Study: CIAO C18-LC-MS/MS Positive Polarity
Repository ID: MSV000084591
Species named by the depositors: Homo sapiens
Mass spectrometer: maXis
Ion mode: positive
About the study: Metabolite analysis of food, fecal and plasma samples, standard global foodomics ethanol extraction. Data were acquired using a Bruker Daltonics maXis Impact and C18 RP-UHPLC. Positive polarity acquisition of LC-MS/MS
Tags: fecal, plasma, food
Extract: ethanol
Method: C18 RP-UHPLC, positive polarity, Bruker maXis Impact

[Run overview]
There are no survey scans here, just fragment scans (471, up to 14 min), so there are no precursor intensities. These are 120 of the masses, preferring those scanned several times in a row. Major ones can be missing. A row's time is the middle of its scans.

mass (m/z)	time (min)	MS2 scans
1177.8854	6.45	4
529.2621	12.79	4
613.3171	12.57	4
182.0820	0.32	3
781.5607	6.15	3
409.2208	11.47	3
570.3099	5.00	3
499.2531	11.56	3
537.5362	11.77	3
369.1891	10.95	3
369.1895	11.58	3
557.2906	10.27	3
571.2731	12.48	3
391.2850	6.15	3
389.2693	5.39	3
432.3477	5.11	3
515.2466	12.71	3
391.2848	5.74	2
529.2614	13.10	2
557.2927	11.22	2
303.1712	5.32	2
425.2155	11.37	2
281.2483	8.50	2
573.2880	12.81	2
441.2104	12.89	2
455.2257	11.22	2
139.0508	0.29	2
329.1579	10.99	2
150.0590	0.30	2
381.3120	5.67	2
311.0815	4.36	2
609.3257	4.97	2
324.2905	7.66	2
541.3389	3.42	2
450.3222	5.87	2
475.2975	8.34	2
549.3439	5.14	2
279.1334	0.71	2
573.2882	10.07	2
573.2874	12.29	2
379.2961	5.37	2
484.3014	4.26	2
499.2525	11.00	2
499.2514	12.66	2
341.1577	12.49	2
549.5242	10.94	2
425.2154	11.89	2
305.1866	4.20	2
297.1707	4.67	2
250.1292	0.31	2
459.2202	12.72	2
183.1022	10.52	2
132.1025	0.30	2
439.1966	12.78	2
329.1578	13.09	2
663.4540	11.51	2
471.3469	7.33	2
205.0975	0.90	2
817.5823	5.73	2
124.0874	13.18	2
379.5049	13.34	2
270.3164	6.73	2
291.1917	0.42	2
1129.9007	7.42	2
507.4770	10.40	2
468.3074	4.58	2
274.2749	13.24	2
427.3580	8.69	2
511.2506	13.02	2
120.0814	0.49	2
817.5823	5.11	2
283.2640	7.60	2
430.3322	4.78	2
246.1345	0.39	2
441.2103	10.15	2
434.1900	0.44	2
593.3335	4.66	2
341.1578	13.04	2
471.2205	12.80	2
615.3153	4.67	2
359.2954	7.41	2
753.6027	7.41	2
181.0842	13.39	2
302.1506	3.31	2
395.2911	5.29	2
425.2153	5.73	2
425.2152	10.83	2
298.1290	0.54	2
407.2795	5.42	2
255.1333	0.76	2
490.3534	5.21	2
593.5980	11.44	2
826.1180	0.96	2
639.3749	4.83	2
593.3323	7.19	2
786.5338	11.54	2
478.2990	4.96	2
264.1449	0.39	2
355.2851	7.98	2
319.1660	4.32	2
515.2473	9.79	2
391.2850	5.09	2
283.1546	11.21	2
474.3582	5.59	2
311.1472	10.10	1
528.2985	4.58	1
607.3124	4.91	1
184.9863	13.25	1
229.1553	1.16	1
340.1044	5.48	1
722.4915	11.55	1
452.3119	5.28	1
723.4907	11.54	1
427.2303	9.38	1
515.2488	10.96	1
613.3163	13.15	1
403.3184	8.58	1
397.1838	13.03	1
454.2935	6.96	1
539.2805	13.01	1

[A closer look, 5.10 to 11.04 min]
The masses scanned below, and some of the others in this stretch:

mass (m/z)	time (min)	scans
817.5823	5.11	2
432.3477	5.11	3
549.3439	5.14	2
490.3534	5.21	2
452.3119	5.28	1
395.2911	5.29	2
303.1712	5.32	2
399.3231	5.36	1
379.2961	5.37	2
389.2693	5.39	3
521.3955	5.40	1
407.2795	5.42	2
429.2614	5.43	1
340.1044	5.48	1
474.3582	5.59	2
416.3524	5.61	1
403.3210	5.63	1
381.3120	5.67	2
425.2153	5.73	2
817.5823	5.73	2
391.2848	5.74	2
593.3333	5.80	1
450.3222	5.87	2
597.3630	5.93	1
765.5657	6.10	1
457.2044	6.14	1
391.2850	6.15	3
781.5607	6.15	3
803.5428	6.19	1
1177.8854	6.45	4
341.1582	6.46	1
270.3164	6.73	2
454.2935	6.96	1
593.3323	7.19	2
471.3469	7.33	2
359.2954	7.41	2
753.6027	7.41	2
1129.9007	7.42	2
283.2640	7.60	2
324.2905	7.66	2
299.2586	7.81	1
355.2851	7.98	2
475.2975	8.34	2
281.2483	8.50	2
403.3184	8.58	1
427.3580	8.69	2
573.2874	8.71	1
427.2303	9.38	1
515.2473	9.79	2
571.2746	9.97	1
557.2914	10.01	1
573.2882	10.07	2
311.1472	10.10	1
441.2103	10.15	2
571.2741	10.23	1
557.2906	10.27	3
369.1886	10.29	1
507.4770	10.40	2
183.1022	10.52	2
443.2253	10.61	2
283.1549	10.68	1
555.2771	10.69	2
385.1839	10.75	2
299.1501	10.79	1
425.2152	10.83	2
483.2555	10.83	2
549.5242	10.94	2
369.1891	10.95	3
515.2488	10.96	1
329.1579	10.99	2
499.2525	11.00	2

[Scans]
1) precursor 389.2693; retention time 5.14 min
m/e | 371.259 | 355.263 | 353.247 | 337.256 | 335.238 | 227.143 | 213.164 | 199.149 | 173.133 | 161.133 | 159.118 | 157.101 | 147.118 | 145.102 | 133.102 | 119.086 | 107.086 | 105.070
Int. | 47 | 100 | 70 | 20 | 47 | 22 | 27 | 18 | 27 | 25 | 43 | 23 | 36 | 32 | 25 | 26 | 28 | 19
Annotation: Ion formula C24H37O4+; adduct and structure open. Likely class: Steroids and steroid derivatives.
Fragment ions:
  105.070 C8H9+
  107.086 C8H11+
  119.086 C9H11+
  133.102 C10H13+
  145.102 C11H13+
  147.118 C11H15+
  157.101 C12H13+
  159.118 C12H15+
  161.133 C12H17+
  173.133 C13H17+
  199.149 C15H19+
  213.164 C16H21+
  227.143 C16H19O+
  335.238 C24H31O+
  353.247 C24H33O2+
  371.259 C24H35O3+

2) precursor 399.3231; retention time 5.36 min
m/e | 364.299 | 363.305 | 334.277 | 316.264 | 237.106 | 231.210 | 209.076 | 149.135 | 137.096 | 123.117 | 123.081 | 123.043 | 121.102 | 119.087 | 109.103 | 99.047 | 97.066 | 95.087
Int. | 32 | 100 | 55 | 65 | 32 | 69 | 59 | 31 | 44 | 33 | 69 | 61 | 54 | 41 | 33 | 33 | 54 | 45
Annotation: Fragments with one fitting formula: 123.117 C9H15+, 119.087 C9H11+, 97.066 C6H9O+.

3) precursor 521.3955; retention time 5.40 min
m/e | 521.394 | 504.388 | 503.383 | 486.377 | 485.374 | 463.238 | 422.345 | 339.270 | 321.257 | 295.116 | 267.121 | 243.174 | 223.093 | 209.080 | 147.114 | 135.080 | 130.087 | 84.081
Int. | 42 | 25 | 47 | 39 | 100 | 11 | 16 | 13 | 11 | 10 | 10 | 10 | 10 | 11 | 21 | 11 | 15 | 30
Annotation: [M+H]+ of C30H52N2O5; a weak lead is Lys-CDCA, CC(CCC(=O)NC(CCCCN)C(=O)O)C1CCC2C3C(O)CC4CC(O)CCC4(C)C3CCC12C or something close to it. Likely class: Steroids and steroid derivatives.
Fragment ions:
  84.081 C5H10N+
  130.087 C6H12NO2+
  135.080 C9H11O+
  147.114 C6H15N2O2+
  243.174 C17H23O+
  321.257 C19H33N2O2+
  422.345 C29H44NO+
  485.374 C30H49N2O3+
  521.394 C30H53N2O5+ precursor
Possible structures for C30H52N2O5 [M+H]+ (probability):
  Lys-CDCA, CC(CCC(=O)NC(CCCCN)C(=O)O)C1CCC2C3C(O)CC4CC(O)CCC4(C)C3CCC12C, p=16%
  Lys-DCA, CC(CCC(=O)NC(CCCCN)C(=O)O)C1CCC2C3CCC4CC(O)CCC4(C)C3CC(O)C12C, p=9%
  CC(CCC(=O)NCCCCC(N)C(=O)O)C1CCC2C3C(O)CC4CC(O)CCC4(C)C3CCC12C (in silico), p=5%
  CC(CCC(=O)NCCCCC(N)C(=O)O)C1CCC2C3CC(O)C4CC(O)CCC4(C)C3CCC12C (in silico), p=3%
  not listed, p=67%

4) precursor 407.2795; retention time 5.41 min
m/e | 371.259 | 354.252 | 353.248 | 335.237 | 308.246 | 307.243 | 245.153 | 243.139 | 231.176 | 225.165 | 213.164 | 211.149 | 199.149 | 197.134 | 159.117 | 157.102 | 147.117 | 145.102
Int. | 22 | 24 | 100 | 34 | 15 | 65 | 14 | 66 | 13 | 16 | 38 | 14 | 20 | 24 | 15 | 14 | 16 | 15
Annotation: C24H38O5, seen as [M+H]+. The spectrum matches 3-alpha-7-beta-12-keto, CC(CCC(=O)O)C1CCC2C3C(O)CC4CC(O)CCC4(C)C3CC(=O)C12C (MSI level 2). Compound class: Lipids and lipid-like molecules > Steroids and steroid derivatives.
Fragment ions:
  145.102 C11H13+
  147.117 C11H15+
  157.102 C12H13+
  159.117 C12H15+
  197.134 C15H17+
  199.149 C15H19+
  211.149 C16H19+
  213.164 C16H21+
  231.176 C16H23O+
  245.153 C16H21O2+
  307.243 C23H31+
  335.237 C24H31O+
  353.248 C24H33O2+
  371.259 C24H35O3+

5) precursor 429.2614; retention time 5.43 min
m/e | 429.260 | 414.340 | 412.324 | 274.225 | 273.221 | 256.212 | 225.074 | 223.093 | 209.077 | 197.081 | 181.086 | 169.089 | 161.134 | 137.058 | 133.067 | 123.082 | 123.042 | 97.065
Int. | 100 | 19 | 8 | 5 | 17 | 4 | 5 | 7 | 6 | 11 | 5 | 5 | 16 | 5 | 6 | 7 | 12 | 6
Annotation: Comes out with scan 4, and the two masses fit one molecule, C24H38O5, as [M+H]+ there and [M+Na]+ here. That would make the ion C24H38NaO5+.
Fragment ions:
  97.065 C6H9O+
  225.074 C9H14NaO5+
  429.260 C24H38NaO5+ precursor

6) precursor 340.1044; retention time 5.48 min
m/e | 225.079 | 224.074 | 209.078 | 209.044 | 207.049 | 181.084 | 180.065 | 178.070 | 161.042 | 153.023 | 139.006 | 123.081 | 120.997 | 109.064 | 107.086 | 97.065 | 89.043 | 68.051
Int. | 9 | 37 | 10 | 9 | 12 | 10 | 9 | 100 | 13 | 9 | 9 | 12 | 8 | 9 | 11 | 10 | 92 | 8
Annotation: Fragments with one fitting formula: 107.086 C8H11+.

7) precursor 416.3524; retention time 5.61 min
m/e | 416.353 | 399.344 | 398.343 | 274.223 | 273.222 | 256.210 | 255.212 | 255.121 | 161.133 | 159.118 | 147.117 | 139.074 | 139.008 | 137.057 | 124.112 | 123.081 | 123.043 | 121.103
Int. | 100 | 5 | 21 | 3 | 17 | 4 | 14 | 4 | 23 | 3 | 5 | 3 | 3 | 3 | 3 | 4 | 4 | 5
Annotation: Likely Tomatidine, CC1CCC2(NC1)OC1CC3C4CCC5CC(O)CCC5(C)C4CCC3(C)C1C2C or a close isomer (C27H45NO2, [M+H]+). Likely class: Steroids and steroid derivatives.
Fragment ions:
  124.112 C8H14N+
  147.117 C11H15+
  159.118 C12H15+
  161.133 C12H17+
  255.212 C19H27+
  273.222 C19H29O+
  398.343 C27H44NO+
  416.353 C27H46NO2+ precursor
Possible structures for C27H45NO2 [M+H]+ (probability):
  Tomatidine, CC1CCC2(NC1)OC1CC3C4CCC5CC(O)CCC5(C)C4CCC3(C)C1C2C, p=48%
  CC1=C(CCC(C)CN)OC2CC3C4CCC5CC(O)CCC5(C)C4CCC3(C)C12, p=13%
  COC1CCC2C(CCC3C2CCC2(C)C3CC3OC4(CCC(C)CN4)C(C)C32)C1, p=6%
  CC1CCC2(NC1)OC1CC3C4CCC5CCCCC5(C)C4CCC3(C)C1(O)C2C (in silico), p=3%
  not listed, p=30%

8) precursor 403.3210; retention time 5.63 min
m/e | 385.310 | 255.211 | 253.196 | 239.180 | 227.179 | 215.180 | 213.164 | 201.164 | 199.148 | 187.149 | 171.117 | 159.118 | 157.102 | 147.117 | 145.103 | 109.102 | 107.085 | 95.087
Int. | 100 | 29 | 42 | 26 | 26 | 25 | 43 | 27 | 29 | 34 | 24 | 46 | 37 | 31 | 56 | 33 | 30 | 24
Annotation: C26H43O3+; most likely C26H46O5 as [M+H-2H2O]+. No structure assigned. Likely class: Steroids and steroid derivatives.
Fragment ions:
  107.085 C8H11+
  109.102 C8H13+
  147.117 C11H15+
  157.102 C12H13+
  159.118 C12H15+
  171.117 C13H15+
  187.149 C14H19+
  199.148 C15H19+
  201.164 C15H21+
  213.164 C16H21+
  215.180 C16H23+
  227.179 C17H23+
  255.211 C19H27+
  385.310 C26H41O2+
Possible structures for C26H46O5 [M+H-2H2O]+ (probability):
  CC(O)C(O)CCC(C)C1CCC2C3C(O)CC4CC(O)CCC4(C)C3CC(O)C12C, p=19%
  CC(CCC(O)CCO)C1CCC2C3C(O)CC4CC(O)CCC4(C)C3CC(O)C12C, p=13%
  not listed, p=68%

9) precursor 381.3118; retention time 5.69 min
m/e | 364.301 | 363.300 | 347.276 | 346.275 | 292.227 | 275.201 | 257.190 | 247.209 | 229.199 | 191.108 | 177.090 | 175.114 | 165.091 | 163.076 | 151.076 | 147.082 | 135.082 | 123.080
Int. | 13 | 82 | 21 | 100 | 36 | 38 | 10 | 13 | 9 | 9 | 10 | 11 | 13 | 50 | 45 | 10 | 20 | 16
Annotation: Best ion formula, uncertain: C22H41N2O3+.
Fragment ions:
  151.076 C9H11O2+
  163.076 C10H11O2+
  175.114 C12H15O+
  191.108 C12H15O2+
  292.227 C18H30NO2+
  346.275 C22H36NO2+
  363.300 C22H39N2O2+

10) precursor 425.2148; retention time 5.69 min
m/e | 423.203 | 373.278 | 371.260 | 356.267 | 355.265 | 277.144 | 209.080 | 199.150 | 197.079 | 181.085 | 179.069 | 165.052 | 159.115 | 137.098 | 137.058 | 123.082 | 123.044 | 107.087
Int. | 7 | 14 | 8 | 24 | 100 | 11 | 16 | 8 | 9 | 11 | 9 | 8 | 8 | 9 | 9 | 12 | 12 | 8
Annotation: Best ion formula, uncertain: C20H34NaO8+. The call may need more than this one scan. Much of the strong signal is not assigned to this ion.

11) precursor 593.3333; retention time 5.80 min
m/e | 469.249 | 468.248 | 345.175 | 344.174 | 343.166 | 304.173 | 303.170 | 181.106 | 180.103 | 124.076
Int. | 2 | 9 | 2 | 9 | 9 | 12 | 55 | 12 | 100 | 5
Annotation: [M+H]+ of C33H44N4O6; best candidate, uncertain: Urobilinogen, CCC1=C(C)C(Cc2[nH]c(Cc3[nH]c(CC4NC(=O)C(C)=C4CC)c(C)c3CCC(=O)O)c(CCC(=O)O)c2C)NC1=O. Likely class: Tetrapyrroles and derivatives.
Fragment ions:
  124.076 C7H10NO+
  180.103 C10H14NO2+
  303.170 C17H23N2O3+
  343.166 C19H23N2O4+
Possible structures for C33H44N4O6 [M+H]+ (probability):
  Urobilinogen, CCC1=C(C)C(Cc2[nH]c(Cc3[nH]c(CC4NC(=O)C(C)=C4CC)c(C)c3CCC(=O)O)c(CCC(=O)O)c2C)NC1=O, p=65%
  CCC1=C(C)C(Cc2[nH]c(Cc3[nH]c(CC4NC(=O)C(CC)=C4C)c(C)c3CCC(=O)O)c(CCC(=O)O)c2C)NC1=O, p=6%
  not listed, p=29%

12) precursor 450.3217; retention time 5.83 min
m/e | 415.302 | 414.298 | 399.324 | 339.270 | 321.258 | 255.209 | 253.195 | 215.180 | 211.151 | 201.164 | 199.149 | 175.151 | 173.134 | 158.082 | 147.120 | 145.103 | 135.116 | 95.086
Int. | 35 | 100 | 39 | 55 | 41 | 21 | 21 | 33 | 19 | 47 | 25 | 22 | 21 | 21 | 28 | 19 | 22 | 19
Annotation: Ion formula C26H44NO5+; adduct and structure open. This scan alone may not settle the call.

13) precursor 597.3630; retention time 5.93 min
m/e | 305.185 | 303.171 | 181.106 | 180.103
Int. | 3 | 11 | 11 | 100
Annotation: [M+H]+ of C33H48N4O6; best candidate, uncertain: Stercobilinogen, CCC1C(=O)NC(Cc2[nH]c(Cc3[nH]c(CC4NC(=O)C(C)C4CC)c(C)c3CCC(=O)O)c(CCC(=O)O)c2C)C1C. Likely class: Tetrapyrroles and derivatives.
Fragment ions:
  180.103 C10H14NO2+
  303.171 C17H23N2O3+
Possible structures for C33H48N4O6 [M+H]+ (probability):
  Stercobilinogen, CCC1C(=O)NC(Cc2[nH]c(Cc3[nH]c(CC4NC(=O)C(C)C4CC)c(C)c3CCC(=O)O)c(CCC(=O)O)c2C)C1C, p=70%
  not listed, p=30%

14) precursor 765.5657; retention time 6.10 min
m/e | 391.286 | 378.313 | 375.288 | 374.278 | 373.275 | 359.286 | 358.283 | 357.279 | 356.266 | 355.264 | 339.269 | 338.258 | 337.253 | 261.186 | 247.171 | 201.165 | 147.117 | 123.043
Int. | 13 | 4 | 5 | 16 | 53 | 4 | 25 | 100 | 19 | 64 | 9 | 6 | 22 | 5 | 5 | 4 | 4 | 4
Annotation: Best ion formula, uncertain: C48H77O7+.
Fragment ions:
  147.117 C11H15+
  201.165 C15H21+
  247.171 C16H23O2+
  261.186 C17H25O2+
  337.253 C24H33O+
  339.269 C24H35O+
  355.264 C24H35O2+
  357.279 C24H37O2+
  373.275 C24H37O3+
  391.286 C24H39O4+

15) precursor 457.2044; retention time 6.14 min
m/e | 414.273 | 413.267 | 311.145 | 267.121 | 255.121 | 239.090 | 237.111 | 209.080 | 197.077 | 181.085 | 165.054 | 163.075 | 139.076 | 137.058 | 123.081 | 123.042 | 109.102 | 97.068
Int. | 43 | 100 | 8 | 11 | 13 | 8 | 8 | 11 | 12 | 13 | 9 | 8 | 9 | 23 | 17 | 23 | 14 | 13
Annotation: Fragments with one fitting formula: 109.102 C8H13+.

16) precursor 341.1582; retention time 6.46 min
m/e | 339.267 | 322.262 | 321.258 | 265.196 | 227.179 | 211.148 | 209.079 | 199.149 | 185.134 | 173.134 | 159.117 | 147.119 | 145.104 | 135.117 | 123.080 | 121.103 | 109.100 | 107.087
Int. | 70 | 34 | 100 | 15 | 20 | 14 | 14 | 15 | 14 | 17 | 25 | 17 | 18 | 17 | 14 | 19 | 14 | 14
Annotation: Fragments with one fitting formula: 173.134 C13H17+, 159.117 C12H15+, 107.087 C8H11+.

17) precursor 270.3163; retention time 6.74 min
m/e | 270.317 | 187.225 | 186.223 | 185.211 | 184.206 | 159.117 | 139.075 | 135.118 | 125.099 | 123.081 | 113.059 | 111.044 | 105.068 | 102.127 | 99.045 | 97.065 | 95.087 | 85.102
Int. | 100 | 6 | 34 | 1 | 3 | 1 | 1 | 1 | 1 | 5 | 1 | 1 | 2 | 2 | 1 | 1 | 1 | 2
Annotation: Ion formula C18H40N+; adduct and structure open. This scan alone may not settle the call.
Fragment ions:
  85.102 C6H13+
  184.206 C12H26N+
  186.223 C12H28N+
  270.317 C18H40N+ precursor

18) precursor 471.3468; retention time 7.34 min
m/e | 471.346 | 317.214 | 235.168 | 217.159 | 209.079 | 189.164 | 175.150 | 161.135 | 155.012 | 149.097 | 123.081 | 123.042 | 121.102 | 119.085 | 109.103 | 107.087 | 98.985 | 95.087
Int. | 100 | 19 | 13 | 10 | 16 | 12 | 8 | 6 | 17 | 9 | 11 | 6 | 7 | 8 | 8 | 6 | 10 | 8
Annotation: Ion formula C30H47O4+; adduct and structure open. This scan alone may not settle the call.

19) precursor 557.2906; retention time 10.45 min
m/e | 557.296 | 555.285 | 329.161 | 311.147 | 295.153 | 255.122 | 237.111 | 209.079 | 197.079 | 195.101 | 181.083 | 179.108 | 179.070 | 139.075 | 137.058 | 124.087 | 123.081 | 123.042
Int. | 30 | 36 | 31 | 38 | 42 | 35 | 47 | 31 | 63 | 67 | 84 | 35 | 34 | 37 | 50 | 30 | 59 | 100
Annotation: Unassigned.

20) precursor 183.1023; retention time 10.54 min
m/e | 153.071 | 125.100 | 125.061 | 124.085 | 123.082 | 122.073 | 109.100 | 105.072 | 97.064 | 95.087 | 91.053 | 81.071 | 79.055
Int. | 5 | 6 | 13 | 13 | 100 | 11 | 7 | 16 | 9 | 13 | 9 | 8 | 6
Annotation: Ion formula C10H15O3+; adduct and structure open. This scan alone may not settle the call.
Fragment ions:
  79.055 C6H7+
  81.071 C6H9+
  122.073 C8H10O+•
  125.061 C7H9O2+

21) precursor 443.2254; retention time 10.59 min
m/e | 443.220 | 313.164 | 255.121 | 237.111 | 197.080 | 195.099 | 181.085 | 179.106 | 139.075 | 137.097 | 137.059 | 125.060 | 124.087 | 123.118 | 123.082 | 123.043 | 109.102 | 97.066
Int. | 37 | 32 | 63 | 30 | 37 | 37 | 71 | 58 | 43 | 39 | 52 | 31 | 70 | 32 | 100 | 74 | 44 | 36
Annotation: Best ion formula, uncertain: C20H36NaO9+. This scan alone may not settle the call.
Fragment ions:
  97.066 C6H9O+
  109.102 C8H13+
  123.118 C9H15+
  125.060 C7H9O2+
  137.097 C9H13O+
  139.075 C8H11O2+
  179.106 C9H16NaO2+

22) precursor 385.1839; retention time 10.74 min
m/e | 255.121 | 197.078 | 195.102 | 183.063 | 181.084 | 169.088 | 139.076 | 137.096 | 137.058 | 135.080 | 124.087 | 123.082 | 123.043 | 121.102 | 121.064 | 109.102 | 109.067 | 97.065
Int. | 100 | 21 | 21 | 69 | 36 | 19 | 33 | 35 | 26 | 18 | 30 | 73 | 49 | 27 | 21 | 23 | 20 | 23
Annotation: Fragments with one fitting formula: 169.088 C9H13O3+, 109.102 C8H13+.

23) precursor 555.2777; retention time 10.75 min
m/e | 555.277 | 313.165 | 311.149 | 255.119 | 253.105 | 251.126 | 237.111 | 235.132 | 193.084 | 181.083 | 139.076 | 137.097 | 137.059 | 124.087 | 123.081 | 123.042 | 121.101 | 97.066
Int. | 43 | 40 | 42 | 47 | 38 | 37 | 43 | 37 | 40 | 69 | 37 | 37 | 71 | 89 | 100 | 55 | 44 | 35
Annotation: Fragments with one fitting formula: 137.097 C9H13O+, 97.066 C6H9O+.

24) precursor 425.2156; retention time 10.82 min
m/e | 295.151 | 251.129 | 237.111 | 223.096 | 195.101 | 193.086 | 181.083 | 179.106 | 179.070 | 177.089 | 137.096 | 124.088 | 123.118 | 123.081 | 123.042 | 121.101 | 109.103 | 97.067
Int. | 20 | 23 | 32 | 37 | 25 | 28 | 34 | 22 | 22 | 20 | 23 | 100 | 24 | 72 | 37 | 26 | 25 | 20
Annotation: C20H34NaO8+; most likely C20H34O8 as [M+Na]+. No structure assigned. This scan alone may not settle the call.
Fragment ions:
  109.103 C8H13+
  123.118 C9H15+
  137.096 C9H13O+
  177.089 C9H14NaO2+
  179.070 C8H12NaO3+
  179.106 C9H16NaO2+
  193.086 C11H13O3+
  251.129 C14H19O4+

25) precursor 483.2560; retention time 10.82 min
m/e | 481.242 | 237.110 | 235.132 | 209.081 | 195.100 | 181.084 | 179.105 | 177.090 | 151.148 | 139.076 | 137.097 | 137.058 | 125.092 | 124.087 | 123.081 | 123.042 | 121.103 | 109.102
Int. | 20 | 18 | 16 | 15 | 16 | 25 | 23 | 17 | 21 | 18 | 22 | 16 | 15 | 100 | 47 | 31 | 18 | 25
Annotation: Fragments with one fitting formula: 137.097 C9H13O+, 109.102 C8H13+.

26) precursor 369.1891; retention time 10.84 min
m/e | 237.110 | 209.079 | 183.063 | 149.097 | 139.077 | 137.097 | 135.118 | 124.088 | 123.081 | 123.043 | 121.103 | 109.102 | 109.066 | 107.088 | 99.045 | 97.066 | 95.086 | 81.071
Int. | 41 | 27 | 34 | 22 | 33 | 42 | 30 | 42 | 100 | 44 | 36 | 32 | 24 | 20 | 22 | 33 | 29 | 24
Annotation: Best ion formula, uncertain: C17H30NaO7+. This ion alone may not settle the call.
Fragment ions:
  81.071 C6H9+
  95.086 C7H11+
  97.066 C6H9O+
  99.045 C5H7O2+
  109.102 C8H13+
  135.118 C10H15+
  137.097 C9H13O+
  139.077 C8H11O2+
  149.097 C10H13O+
  183.063 C7H12NaO4+

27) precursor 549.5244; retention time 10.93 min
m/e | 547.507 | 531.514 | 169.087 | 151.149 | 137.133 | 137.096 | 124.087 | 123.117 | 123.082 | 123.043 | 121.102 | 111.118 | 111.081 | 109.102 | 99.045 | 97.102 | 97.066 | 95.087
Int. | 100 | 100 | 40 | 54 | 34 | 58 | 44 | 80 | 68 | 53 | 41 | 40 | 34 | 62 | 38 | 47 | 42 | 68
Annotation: Neutral losses: H2O to 531.514. Fragments with one fitting formula: 151.149 C11H19+, 137.133 C10H17+, 124.087 C6H10N3+, 123.117 C9H15+, 111.118 C8H15+, 109.102 C8H13+, 99.045 C5H7O2+, 97.102 C7H13+, 97.066 C6H9O+, 95.087 C7H11+.

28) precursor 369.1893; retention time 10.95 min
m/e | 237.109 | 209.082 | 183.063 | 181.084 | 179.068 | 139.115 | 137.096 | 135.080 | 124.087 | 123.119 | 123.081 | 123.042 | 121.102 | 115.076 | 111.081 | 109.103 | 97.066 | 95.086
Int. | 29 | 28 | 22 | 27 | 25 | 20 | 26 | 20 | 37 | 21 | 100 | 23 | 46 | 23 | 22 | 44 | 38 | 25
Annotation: Best ion formula, uncertain: C17H30NaO7+. This ion alone may not settle the call.
Fragment ions:
  95.086 C7H11+
  97.066 C6H9O+
  111.081 C7H11O+
  115.076 C6H11O2+
  137.096 C9H13O+
  179.068 C8H12NaO3+
  183.063 C7H12NaO4+

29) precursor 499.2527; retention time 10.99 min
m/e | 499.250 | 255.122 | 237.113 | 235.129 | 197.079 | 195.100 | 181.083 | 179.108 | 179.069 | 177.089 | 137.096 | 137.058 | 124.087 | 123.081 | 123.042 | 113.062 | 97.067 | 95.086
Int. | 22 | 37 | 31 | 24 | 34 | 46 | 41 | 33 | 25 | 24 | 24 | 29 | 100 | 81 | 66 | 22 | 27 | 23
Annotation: Best ion formula, uncertain: C23H40NaO10+.
Fragment ions:
  95.086 C7H11+
  137.096 C9H13O+
  177.089 C9H14NaO2+
  179.069 C8H12NaO3+
  179.108 C11H15O2+
  499.250 C23H40NaO10+ precursor

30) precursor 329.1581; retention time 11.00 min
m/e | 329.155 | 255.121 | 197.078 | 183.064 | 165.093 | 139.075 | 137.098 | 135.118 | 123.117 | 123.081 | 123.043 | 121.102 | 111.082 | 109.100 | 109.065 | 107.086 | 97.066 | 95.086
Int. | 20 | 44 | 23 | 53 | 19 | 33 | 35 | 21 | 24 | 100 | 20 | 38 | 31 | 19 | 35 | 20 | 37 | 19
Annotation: Fragments with one fitting formula: 137.098 C9H13O+, 135.118 C10H15+, 123.117 C9H15+, 107.086 C8H11+, 97.066 C6H9O+, 95.086 C7H11+.

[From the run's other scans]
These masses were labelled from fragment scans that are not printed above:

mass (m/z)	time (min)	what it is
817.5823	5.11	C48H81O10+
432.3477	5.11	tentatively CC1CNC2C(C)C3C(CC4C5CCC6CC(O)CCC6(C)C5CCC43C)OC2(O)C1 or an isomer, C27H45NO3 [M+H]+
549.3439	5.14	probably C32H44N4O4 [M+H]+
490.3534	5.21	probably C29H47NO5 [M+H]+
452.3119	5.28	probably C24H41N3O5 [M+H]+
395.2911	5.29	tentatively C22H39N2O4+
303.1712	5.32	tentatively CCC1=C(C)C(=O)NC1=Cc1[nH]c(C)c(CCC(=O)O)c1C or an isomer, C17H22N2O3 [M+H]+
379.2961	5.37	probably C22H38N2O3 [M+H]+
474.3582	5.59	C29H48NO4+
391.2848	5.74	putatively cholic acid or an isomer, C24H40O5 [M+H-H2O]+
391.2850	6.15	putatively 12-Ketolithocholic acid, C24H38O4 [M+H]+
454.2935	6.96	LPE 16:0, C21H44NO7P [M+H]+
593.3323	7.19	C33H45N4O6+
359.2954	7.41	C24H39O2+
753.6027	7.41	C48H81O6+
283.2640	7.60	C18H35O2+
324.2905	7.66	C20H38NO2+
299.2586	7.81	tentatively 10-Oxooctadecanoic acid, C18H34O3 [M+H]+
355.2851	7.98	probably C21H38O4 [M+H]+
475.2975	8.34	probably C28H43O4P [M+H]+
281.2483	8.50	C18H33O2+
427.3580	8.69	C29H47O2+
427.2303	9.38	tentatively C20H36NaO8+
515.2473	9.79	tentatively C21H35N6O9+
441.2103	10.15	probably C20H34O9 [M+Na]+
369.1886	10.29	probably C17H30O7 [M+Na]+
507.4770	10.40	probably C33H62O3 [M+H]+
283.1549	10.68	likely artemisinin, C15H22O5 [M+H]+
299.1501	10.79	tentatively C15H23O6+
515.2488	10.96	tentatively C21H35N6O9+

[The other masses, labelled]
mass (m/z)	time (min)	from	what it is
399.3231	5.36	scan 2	unlabelled
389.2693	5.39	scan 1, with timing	probably [M+H-H2O]+ of the molecule that gives 407.2795 (putatively 3-alpha-7-beta-12-keto)
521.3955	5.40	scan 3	tentatively Lys-CDCA or an isomer, C30H52N2O5 [M+H]+
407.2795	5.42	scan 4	putatively 3-alpha-7-beta-12-keto, C24H38O5 [M+H]+
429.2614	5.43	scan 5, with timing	probably [M+Na]+ of the molecule that gives 407.2795 (putatively 3-alpha-7-beta-12-keto)
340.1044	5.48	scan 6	unlabelled
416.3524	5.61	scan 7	likely Tomatidine or an isomer, C27H45NO2 [M+H]+
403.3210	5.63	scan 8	probably C26H46O5 [M+H-2H2O]+
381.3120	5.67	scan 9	tentatively C22H41N2O3+
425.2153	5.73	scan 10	tentatively C20H34NaO8+ (the spectrum may be mixed)
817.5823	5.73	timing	probably [2M+H]+ of the molecule that gives 391.2848 (putatively cholic acid or an isomer)
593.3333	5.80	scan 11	tentatively Urobilinogen, C33H44N4O6 [M+H]+
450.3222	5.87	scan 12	probably C26H44NO5+
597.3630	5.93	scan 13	tentatively Stercobilinogen, C33H48N4O6 [M+H]+
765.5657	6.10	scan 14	tentatively C48H77O7+
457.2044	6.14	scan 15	unlabelled
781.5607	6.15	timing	probably [2M+H]+ of the molecule that gives 391.2850 (putatively 12-Ketolithocholic acid)
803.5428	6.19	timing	probably [2M+Na]+ of the molecule that gives 391.2850 (putatively 12-Ketolithocholic acid)
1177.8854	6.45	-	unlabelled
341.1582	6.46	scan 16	unlabelled
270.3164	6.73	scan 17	probably C18H40N+
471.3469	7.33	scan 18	probably C30H47O4+
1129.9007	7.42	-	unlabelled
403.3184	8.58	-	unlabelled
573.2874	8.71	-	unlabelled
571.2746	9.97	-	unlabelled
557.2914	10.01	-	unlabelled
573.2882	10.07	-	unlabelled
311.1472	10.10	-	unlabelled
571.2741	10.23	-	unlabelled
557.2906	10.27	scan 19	unlabelled
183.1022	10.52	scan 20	probably C10H15O3+
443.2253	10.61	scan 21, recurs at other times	tentatively C20H36NaO9+ (perhaps background, or a peak's tail)
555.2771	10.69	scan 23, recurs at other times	unlabelled (perhaps background, or a peak's tail)
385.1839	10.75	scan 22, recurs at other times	unlabelled (perhaps background, or a peak's tail)
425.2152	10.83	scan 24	probably C20H34O8 [M+Na]+
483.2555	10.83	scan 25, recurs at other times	unlabelled (perhaps background, or a peak's tail)
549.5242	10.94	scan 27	unlabelled
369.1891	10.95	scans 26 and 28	tentatively C17H30NaO7+
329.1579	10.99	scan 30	unlabelled
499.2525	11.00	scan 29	tentatively C23H40NaO10+

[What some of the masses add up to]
- At 5.42 min, 3 masses probably come from one molecule, putatively 3-alpha-7-beta-12-keto (C24H38O5): 407.2795 [M+H]+, 429.2614 [M+Na]+ and 389.2693 [M+H-H2O]+.
- At 5.74 min, 2 masses probably come from one molecule, putatively cholic acid or an isomer (C24H40O5): 391.2848 [M+H-H2O]+ and 817.5823 [2M+H]+.
- At 6.15 min, 3 masses probably come from one molecule, putatively 12-Ketolithocholic acid (C24H38O4): 391.2850 [M+H]+, 781.5607 [2M+H]+ and 803.5428 [2M+Na]+.